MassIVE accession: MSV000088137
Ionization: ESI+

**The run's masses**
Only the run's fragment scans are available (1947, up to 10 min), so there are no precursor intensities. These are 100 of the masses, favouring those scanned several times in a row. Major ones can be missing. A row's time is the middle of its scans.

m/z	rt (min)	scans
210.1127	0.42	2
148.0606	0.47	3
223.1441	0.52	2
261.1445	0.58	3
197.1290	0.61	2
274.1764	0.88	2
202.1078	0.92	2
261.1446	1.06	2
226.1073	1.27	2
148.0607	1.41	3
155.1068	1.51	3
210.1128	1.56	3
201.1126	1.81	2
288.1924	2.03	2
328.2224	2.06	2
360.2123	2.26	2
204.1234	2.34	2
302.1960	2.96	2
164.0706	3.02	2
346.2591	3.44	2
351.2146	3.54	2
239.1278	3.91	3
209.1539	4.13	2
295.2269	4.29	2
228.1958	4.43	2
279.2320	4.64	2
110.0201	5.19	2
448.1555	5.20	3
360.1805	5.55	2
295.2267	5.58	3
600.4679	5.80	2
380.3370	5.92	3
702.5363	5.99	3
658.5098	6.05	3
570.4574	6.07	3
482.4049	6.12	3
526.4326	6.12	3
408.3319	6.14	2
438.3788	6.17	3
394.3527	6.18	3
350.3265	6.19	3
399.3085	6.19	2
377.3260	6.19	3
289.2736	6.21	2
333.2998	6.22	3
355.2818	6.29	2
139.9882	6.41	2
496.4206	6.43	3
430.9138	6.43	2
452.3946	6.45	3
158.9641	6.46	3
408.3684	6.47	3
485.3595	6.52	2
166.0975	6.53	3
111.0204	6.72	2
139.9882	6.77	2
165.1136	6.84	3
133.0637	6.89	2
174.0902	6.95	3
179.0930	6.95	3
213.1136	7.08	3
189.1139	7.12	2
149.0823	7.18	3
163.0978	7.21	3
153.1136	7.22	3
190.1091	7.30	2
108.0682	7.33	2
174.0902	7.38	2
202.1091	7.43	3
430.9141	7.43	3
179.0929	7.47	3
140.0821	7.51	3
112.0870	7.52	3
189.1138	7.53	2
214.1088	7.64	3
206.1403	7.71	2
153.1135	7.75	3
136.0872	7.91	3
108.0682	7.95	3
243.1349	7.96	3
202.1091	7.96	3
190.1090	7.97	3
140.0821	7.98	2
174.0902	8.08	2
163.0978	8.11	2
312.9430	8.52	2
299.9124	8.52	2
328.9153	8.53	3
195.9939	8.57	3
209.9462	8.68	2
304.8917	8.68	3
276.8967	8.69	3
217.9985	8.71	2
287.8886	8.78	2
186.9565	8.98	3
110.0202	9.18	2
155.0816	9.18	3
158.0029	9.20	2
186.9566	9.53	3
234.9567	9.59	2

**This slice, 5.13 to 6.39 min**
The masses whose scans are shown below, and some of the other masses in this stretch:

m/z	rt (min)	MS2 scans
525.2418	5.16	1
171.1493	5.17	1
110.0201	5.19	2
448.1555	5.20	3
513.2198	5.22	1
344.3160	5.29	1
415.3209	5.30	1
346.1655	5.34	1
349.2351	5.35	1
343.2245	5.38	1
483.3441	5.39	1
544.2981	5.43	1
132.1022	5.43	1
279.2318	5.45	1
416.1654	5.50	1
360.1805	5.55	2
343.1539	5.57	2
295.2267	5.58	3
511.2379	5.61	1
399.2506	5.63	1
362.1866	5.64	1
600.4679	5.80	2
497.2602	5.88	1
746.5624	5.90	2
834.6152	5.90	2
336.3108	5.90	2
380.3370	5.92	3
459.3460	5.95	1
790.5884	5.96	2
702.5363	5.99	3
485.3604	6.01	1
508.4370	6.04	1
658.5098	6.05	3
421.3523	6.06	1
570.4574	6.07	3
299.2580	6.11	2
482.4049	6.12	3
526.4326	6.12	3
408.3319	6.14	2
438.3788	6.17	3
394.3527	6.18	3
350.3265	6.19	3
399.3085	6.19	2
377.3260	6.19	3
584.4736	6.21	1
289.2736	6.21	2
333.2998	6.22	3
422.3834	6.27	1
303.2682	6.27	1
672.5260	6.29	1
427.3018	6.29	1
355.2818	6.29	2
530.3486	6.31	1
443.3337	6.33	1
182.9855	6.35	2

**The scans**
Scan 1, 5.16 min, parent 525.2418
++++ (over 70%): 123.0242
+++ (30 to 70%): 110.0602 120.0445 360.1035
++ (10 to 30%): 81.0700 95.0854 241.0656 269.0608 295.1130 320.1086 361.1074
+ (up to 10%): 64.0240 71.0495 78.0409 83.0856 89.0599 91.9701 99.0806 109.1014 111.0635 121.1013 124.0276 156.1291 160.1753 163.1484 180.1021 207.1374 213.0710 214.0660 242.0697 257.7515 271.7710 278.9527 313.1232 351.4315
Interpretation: Small ions: 163.1484 C12H19+, 121.1013 C9H13+, 110.0602 C6H8NO+, 109.1014 C8H13+, 99.0806 C6H11O+, 95.0854 C7H11+, 89.0599 C4H9O2+, 81.0700 C6H9+, 71.0495 C4H7O+. Formula: undetermined. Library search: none.

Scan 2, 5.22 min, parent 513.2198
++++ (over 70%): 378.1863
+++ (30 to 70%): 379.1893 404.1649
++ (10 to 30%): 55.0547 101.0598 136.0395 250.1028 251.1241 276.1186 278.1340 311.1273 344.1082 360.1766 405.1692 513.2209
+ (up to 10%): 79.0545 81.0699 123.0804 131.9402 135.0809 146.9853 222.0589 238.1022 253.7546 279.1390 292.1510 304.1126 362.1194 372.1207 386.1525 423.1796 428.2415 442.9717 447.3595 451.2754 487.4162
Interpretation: Small ions: 135.0809 C9H11O+, 123.0804 C8H11O+, 101.0598 C5H9O2+, 81.0699 C6H9+, 79.0545 C6H7+, 55.0547 C4H7+. Formula: undetermined. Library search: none.

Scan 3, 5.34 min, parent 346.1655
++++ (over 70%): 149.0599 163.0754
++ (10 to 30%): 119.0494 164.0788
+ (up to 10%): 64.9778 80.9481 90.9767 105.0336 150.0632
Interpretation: [M+NH4]+ of C19H20O5; a weak lead is 2-(2-benzoyloxyethoxy)ethyl 4-methylbenzoate, Cc1ccc(C(=O)OCCOCCOC(=O)c2ccccc2)cc1 or something close to it. Likely class: Benzene and substituted derivatives.
Possible structures for C19H20O5 [M+NH4]+ (probability): 0.39 2-(2-benzoyloxyethoxy)ethyl 4-methylbenzoate, Cc1ccc(C(=O)OCCOCCOC(=O)c2ccccc2)cc1 | 0.04 Cc1cccc(C(=O)OCCOCCOC(=O)c2ccccc2)c1 (in silico) | 0.57 not listed
Assigned peaks: m/z 163.0754 C10H11O2+ loss of C9H13NO3 | m/z 149.0599 C9H9O2+ loss of C10H15NO3 | m/z 119.0494 C8H7O+ | m/z 105.0336 C7H5O+

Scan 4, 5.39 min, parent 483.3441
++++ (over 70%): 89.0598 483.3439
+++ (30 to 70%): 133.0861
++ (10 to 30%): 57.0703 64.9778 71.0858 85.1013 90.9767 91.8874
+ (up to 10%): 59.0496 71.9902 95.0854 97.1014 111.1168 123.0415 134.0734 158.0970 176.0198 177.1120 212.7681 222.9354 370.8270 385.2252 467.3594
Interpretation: Best ion formula, uncertain: C29H48NaO4+. Another ion of the same compound would help confirm this.
Assigned peaks: m/z 483.3439 C29H48NaO4+ precursor | m/z 123.0415 C5H8NaO2+ | m/z 111.1168 C8H15+ | m/z 97.1014 C7H13+ | m/z 95.0854 C7H11+ | m/z 85.1013 C6H13+ | m/z 71.0858 C5H11+ | m/z 59.0496 C3H7O+ | m/z 57.0703 C4H9+

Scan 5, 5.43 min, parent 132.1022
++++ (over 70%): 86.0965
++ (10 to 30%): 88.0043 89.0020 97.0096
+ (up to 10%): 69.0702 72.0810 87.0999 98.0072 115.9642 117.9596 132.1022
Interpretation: Likely formula C6H13NO2 ([M+H]+, ion C6H14NO2+).
Possible structures for C6H13NO2 [M+H]+ (probability): 0.13 Leucine, CC(C)CC(N)C(=O)O | 0.06 Isoleucine, CCC(C)C(N)C(=O)O | 0.04 Norleucine, CCCCC(N)C(=O)O | 0.77 not listed
Assigned peaks: m/z 132.1022 C6H14NO2+ precursor | m/z 86.0965 C5H12N+ loss of CH2O2 | m/z 72.0810 C4H10N+ loss of C2H4O2

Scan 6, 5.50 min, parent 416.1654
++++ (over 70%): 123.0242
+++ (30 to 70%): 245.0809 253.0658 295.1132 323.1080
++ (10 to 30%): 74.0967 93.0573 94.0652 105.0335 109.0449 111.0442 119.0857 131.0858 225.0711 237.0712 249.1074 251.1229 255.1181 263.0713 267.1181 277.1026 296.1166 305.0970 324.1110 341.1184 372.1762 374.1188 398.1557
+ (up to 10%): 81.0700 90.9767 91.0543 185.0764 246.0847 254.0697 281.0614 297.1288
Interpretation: Likely formula C26H22FNO3 ([M+H]+, ion C26H23FNO3+).
Possible structures for C26H22FNO3 [M+H]+ (probability): 0.23 CC(C)C(=O)C(C(=O)Nc1ccccc1)=C(C(=O)c1ccc(F)cc1)c1ccccc1 | 0.77 not listed
Assigned peaks: m/z 398.1557 C26H21FNO2+ loss of H2O | m/z 374.1188 C23H17FNO3+ loss of C3H6 | m/z 372.1762 C25H23FNO+ loss of CO2 | m/z 341.1184 C23H17O3+ loss of C3H6FN | m/z 281.0614 C17H10FO3+ loss of C9H13N | m/z 263.0713 C17H11O3+ loss of C9H12FN | m/z 251.1229 C18H16F+ loss of C8H7NO3 | m/z 249.1074 C18H14F+ loss of C8H9NO3 | m/z 185.0764 C13H10F+ | m/z 131.0858 C10H11+ | m/z 123.0242 C7H4FO+ | m/z 119.0857 C9H11+ | m/z 111.0442 C6H7O2+ | m/z 109.0449 C7H6F+ | m/z 105.0335 C7H5O+ | m/z 94.0652 C6H8N+ | m/z 93.0573 C6H7N+• | m/z 91.0543 C7H7+ | m/z 81.0700 C6H9+ | m/z 74.0967 C4H12N+

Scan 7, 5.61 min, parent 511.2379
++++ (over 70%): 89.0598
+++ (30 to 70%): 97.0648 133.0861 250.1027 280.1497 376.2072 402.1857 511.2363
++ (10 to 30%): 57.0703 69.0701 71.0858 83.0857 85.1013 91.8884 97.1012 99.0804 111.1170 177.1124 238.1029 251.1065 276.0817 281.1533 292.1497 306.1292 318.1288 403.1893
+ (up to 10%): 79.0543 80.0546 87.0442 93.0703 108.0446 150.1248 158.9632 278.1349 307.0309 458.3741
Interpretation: Small ions: 133.0861 C6H13O3+, 111.1170 C8H15+, 108.0446 C6H6NO+, 99.0804 C6H11O+, 97.1012 C7H13+, 97.0648 C6H9O+, 93.0703 C7H9+, 89.0598 C4H9O2+, 87.0442 C4H7O2+, 85.1013 C6H13+, 83.0857 C6H11+, 79.0543 C6H7+, 71.0858 C5H11+, 69.0701 C5H9+, 57.0703 C4H9+. Often a marker: 133.0861 (polyethylene glycol unit), 89.0598 (polyethylene glycol unit); isomers are possible. Formula: undetermined. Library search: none.

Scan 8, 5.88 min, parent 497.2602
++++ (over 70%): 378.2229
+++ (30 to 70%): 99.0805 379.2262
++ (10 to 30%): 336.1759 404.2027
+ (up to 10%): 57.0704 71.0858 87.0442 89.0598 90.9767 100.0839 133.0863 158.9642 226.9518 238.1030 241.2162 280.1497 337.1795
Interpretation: [M+H]+ of C32H33FN2O2; a weak lead is C=CCC(O)CCn1c(-c2ccc(F)cc2)c(-c2ccccc2)c(C(=O)Nc2ccccc2)c1C(C)C or something close to it.
Possible structures for C32H33FN2O2 [M+H]+ (probability): 0.06 C=CCC(O)CCn1c(-c2ccc(F)cc2)c(-c2ccccc2)c(C(=O)Nc2ccccc2)c1C(C)C | 0.04 CC(=O)CCCCn1c(-c2ccc(F)cc2)c(-c2ccccc2)c(C(=O)Nc2ccccc2)c1C(C)C (in silico) | 0.90 not listed
Assigned peaks: m/z 280.1497 C19H19FN+ | m/z 238.1030 C16H13FN+ | m/z 99.0805 C6H11O+ | m/z 87.0442 C4H7O2+ | m/z 71.0858 C5H11+

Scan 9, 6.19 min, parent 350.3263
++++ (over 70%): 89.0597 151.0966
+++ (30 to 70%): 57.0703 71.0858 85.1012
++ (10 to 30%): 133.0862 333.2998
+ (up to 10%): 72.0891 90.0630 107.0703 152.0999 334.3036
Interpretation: [M+NH4]+ of C19H40O4; a weak lead is 2-[2-(2-tridecoxyethoxy)ethoxy]ethanol, CCCCCCCCCCCCCOCCOCCOCCO or something close to it.
Assigned peaks: m/z 333.2998 C19H41O4+ loss of NH3 | m/z 151.0966 C6H15O4+ loss of C13H29N | m/z 107.0703 C4H11O3+ | m/z 85.1012 C6H13+ | m/z 71.0858 C5H11+ | m/z 57.0703 C4H9+

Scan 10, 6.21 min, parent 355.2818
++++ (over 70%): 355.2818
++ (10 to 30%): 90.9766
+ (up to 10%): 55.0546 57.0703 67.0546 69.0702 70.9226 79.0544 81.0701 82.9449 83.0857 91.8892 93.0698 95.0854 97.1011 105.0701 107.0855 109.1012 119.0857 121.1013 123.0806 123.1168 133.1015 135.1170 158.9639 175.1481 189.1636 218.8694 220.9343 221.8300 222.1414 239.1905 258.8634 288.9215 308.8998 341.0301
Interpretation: Ion formula C19H40NaO4+; adduct and structure open. Another ion of the same compound would help confirm this.
Assigned peaks: m/z 355.2818 C19H40NaO4+ precursor | m/z 189.1636 C14H21+ | m/z 175.1481 C13H19+ | m/z 135.1170 C10H15+ | m/z 133.1015 C10H13+ | m/z 123.1168 C9H15+ | m/z 123.0806 C8H11O+ | m/z 121.1013 C9H13+ | m/z 119.0857 C9H11+ | m/z 109.1012 C8H13+ | m/z 107.0855 C8H11+ | m/z 105.0701 C8H9+ | m/z 97.1011 C7H13+ | m/z 95.0854 C7H11+ | m/z 93.0698 C7H9+ | m/z 83.0857 C6H11+ | m/z 81.0701 C6H9+ | m/z 79.0544 C6H7+ | m/z 69.0702 C5H9+ | m/z 67.0546 C5H7+ | m/z 57.0703 C4H9+ | m/z 55.0546 C4H7+

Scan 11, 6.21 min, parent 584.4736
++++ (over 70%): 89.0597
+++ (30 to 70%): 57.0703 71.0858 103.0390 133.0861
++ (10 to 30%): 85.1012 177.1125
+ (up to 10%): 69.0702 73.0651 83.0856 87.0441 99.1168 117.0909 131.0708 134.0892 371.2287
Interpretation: [M+NH4]+ of C30H62O9; a weak lead is CCCCCCCCCCCCCCOCCOCCOCCOCCOCCOCCOCCOCCO or something close to it. Likely class: Organooxygen compounds.
Assigned peaks: m/z 177.1125 C8H17O4+ | m/z 133.0861 C6H13O3+ | m/z 131.0708 C6H11O3+ | m/z 103.0390 C4H7O3+ | m/z 99.1168 C7H15+ | m/z 89.0597 C4H9O2+ | m/z 87.0441 C4H7O2+ | m/z 85.1012 C6H13+ | m/z 83.0856 C6H11+ | m/z 73.0651 C4H9O+ | m/z 71.0858 C5H11+ | m/z 69.0702 C5H9+ | m/z 57.0703 C4H9+

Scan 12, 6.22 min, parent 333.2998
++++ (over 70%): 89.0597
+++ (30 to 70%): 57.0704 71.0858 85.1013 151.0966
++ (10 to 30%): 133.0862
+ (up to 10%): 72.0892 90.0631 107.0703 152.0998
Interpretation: Elutes with scan 9, and the two masses fit one molecule, C19H40O4, as [M+NH4]+ there and [M+H]+ here. [M+H]+ of C19H40O4; a weak lead is 2-[2-(2-tridecoxyethoxy)ethoxy]ethanol, CCCCCCCCCCCCCOCCOCCOCCO or something close to it.
Assigned peaks: m/z 151.0966 C6H15O4+ loss of C13H26 | m/z 107.0703 C4H11O3+ | m/z 85.1013 C6H13+ | m/z 71.0858 C5H11+ | m/z 57.0704 C4H9+

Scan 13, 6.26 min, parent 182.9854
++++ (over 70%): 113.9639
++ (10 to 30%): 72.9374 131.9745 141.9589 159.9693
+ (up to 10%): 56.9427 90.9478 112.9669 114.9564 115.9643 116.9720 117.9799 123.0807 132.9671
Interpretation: Likely inorganic or metal-containing ion.

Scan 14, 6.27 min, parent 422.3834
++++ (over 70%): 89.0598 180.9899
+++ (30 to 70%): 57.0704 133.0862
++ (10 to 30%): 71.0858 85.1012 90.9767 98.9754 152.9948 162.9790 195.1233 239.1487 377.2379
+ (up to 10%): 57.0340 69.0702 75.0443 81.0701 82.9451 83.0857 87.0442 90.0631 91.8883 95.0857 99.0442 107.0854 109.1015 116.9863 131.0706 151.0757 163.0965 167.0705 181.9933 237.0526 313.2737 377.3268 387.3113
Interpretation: Ion formula C23H52NO5+; adduct and structure open.
Assigned peaks: m/z 377.3268 C21H45O5+ loss of C2H7N | m/z 195.1233 C8H19O5+ | m/z 163.0965 C7H15O4+ | m/z 131.0706 C6H11O3+ | m/z 109.1015 C8H13+ | m/z 107.0854 C8H11+ | m/z 99.0442 C5H7O2+ | m/z 95.0857 C7H11+ | m/z 87.0442 C4H7O2+ | m/z 85.1012 C6H13+ | m/z 83.0857 C6H11+ | m/z 81.0701 C6H9+ | m/z 75.0443 C3H7O2+ | m/z 71.0858 C5H11+ | m/z 69.0702 C5H9+ | m/z 57.0704 C4H9+ | m/z 57.0340 C3H5O+

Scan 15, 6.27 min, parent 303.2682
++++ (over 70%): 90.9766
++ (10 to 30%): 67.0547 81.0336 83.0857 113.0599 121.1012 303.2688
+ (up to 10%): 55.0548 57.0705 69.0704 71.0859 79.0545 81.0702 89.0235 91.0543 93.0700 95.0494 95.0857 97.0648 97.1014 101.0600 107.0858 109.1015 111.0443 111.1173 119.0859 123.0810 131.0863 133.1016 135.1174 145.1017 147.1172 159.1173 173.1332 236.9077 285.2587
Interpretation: Ion formula C21H35O+; adduct and structure open. Much of the strong signal is not assigned to this ion.

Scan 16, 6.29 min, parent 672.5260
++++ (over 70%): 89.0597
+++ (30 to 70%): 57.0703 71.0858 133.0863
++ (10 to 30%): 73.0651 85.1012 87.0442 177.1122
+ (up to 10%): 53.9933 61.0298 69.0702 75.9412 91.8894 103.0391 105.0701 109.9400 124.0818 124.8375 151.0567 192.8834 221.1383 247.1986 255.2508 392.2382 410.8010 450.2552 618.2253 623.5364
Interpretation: [M+NH4]+ of C34H70O11; a weak lead is CCCCCCCCCCCCCCOCCOCCOCCOCCOCCOCCOCCOCCOCCOCCO or something close to it. Likely class: Organooxygen compounds.
Assigned peaks: m/z 221.1383 C10H21O5+ | m/z 177.1122 C8H17O4+ | m/z 133.0863 C6H13O3+ | m/z 105.0701 C8H9+ | m/z 103.0391 C4H7O3+ | m/z 89.0597 C4H9O2+ | m/z 87.0442 C4H7O2+ | m/z 85.1012 C6H13+ | m/z 73.0651 C4H9O+ | m/z 71.0858 C5H11+ | m/z 69.0702 C5H9+ | m/z 57.0703 C4H9+

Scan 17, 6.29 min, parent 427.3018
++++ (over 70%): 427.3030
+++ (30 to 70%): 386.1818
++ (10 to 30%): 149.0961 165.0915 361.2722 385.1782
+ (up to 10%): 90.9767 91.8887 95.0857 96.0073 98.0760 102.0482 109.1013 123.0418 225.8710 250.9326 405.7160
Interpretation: Small ions: 165.0915 C10H13O2+, 149.0961 C10H13O+, 109.1013 C8H13+, 95.0857 C7H11+. Formula: undetermined. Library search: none.

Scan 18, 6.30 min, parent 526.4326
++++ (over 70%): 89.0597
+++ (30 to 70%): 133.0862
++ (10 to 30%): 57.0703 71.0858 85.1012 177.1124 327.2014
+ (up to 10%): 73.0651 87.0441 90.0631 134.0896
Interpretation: [M+NH4]+ of C27H56O8; a weak lead is CCCCCCCCCCCCCOCCOCCOCCOCCOCCOCCOCCO or something close to it. Likely class: Organooxygen compounds.
Assigned peaks: m/z 327.2014 C14H31O8+ loss of C13H29N | m/z 85.1012 C6H13+ | m/z 71.0858 C5H11+ | m/z 57.0703 C4H9+

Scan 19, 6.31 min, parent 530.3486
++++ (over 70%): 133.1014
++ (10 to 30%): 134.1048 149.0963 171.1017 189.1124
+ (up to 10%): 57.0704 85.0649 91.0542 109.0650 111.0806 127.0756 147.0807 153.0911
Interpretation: Likely formula C31H44O6 ([M+NH4]+, ion C31H48NO6+).
Assigned peaks: m/z 189.1124 C9H17O4+ | m/z 171.1017 C9H15O3+ | m/z 153.0911 C9H13O2+ | m/z 149.0963 C10H13O+ | m/z 133.1014 C10H13+ | m/z 127.0756 C7H11O2+ | m/z 111.0806 C7H11O+ | m/z 91.0542 C7H7+ | m/z 85.0649 C5H9O+ | m/z 57.0704 C4H9+

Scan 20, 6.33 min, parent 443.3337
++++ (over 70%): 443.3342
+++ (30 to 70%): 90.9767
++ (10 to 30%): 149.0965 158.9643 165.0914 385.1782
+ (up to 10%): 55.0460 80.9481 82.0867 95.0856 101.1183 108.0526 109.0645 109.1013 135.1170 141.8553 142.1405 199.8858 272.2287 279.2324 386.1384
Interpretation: Ion formula C23H48NaO6+; adduct and structure open. Another ion of the same compound would help confirm this.

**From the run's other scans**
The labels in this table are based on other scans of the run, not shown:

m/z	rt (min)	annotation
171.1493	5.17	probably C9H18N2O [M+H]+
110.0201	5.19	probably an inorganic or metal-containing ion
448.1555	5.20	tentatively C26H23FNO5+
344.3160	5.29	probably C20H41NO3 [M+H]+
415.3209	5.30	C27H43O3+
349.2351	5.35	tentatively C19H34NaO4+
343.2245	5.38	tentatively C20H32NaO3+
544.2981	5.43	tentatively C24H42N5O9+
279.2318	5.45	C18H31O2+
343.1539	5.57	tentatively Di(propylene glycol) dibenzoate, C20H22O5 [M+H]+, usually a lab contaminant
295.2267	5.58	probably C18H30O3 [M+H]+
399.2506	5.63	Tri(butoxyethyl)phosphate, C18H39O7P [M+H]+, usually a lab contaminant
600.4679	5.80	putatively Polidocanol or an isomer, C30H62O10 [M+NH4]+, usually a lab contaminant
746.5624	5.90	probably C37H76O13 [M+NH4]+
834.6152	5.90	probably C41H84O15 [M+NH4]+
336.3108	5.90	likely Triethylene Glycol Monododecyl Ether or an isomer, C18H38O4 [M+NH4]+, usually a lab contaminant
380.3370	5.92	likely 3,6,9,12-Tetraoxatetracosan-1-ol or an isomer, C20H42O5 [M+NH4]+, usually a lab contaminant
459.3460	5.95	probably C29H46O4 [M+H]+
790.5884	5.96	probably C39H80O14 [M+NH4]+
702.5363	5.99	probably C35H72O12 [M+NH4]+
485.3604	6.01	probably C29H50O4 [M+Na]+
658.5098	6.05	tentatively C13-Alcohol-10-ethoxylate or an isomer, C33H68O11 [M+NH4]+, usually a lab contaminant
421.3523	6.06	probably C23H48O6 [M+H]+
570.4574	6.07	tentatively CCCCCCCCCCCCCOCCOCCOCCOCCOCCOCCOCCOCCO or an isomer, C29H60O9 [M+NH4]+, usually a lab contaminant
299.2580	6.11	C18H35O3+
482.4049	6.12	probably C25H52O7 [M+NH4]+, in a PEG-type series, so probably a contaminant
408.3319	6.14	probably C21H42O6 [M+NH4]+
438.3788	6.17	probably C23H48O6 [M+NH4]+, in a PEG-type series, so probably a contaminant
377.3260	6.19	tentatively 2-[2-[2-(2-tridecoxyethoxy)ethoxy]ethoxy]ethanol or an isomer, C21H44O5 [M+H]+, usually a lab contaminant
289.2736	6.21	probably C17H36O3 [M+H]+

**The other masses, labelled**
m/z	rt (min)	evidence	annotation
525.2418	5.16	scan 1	unknown
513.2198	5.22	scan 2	unknown
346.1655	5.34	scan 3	tentatively 2-(2-benzoyloxyethoxy)ethyl 4-methylbenzoate or an isomer, C19H20O5 [M+NH4]+, usually a lab contaminant
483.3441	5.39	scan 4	tentatively C29H48NaO4+
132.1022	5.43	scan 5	probably C6H13NO2 [M+H]+
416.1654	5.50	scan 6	probably C26H22FNO3 [M+H]+
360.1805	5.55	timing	probably [M+NH4]+ of the molecule that gives 343.1539 (tentatively Di(propylene glycol) dibenzoate), usually a lab contaminant
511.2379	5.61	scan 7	unknown
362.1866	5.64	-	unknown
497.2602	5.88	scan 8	tentatively C=CCC(O)CCn1c(-c2ccc(F)cc2)c(-c2ccccc2)c(C(=O)Nc2ccccc2)c1C(C)C or an isomer, C32H33FN2O2 [M+H]+
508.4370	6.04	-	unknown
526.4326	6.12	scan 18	tentatively CCCCCCCCCCCCCOCCOCCOCCOCCOCCOCCOCCO or an isomer, C27H56O8 [M+NH4]+, usually a lab contaminant
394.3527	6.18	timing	probably [M+NH4]+ of the molecule that gives 377.3260 (C21H44O5), usually a lab contaminant
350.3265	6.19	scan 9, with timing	probably [M+NH4]+ of the molecule that gives 333.2998 (tentatively 2-[2-(2-tridecoxyethoxy)ethoxy]ethanol or an isomer), usually a lab contaminant
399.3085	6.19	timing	probably [M+Na]+ of the molecule that gives 377.3260 (C21H44O5), usually a lab contaminant
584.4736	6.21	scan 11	tentatively CCCCCCCCCCCCCCOCCOCCOCCOCCOCCOCCOCCOCCO or an isomer, C30H62O9 [M+NH4]+, usually a lab contaminant
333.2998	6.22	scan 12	tentatively 2-[2-(2-tridecoxyethoxy)ethoxy]ethanol or an isomer, C19H40O4 [M+H]+, usually a lab contaminant
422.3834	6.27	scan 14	C23H52NO5+
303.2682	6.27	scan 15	probably C21H35O+ (the spectrum may be mixed)
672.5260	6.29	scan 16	tentatively CCCCCCCCCCCCCCOCCOCCOCCOCCOCCOCCOCCOCCOCCOCCO or an isomer, C34H70O11 [M+NH4]+, usually a lab contaminant
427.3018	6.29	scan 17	unknown
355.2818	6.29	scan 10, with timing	probably [M+Na]+ of the molecule that gives 333.2998 (tentatively 2-[2-(2-tridecoxyethoxy)ethoxy]ethanol or an isomer), usually a lab contaminant
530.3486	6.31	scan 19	probably C31H44O6 [M+NH4]+
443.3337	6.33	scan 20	probably C23H48NaO6+
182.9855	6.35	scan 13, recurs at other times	probably an inorganic or metal-containing ion (perhaps background, or a peak's tail)

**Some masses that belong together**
- At 5.57 min, 2 masses probably come from one molecule, tentatively Di(propylene glycol) dibenzoate (C20H22O5), usually a lab contaminant: 343.1539 [M+H]+ and 360.1805 [M+NH4]+.
- At 6.19 min, 3 masses probably come from one molecule, tentatively 2-[2-[2-(2-tridecoxyethoxy)ethoxy]ethoxy]ethanol or an isomer (C21H44O5), usually a lab contaminant: 377.3260 [M+H]+, 399.3085 [M+Na]+ and 394.3527 [M+NH4]+.
- At 6.22 min, 3 masses probably come from one molecule, tentatively 2-[2-(2-tridecoxyethoxy)ethoxy]ethanol or an isomer (C19H40O4), usually a lab contaminant: 333.2998 [M+H]+, 355.2818 [M+Na]+ and 350.3265 [M+NH4]+.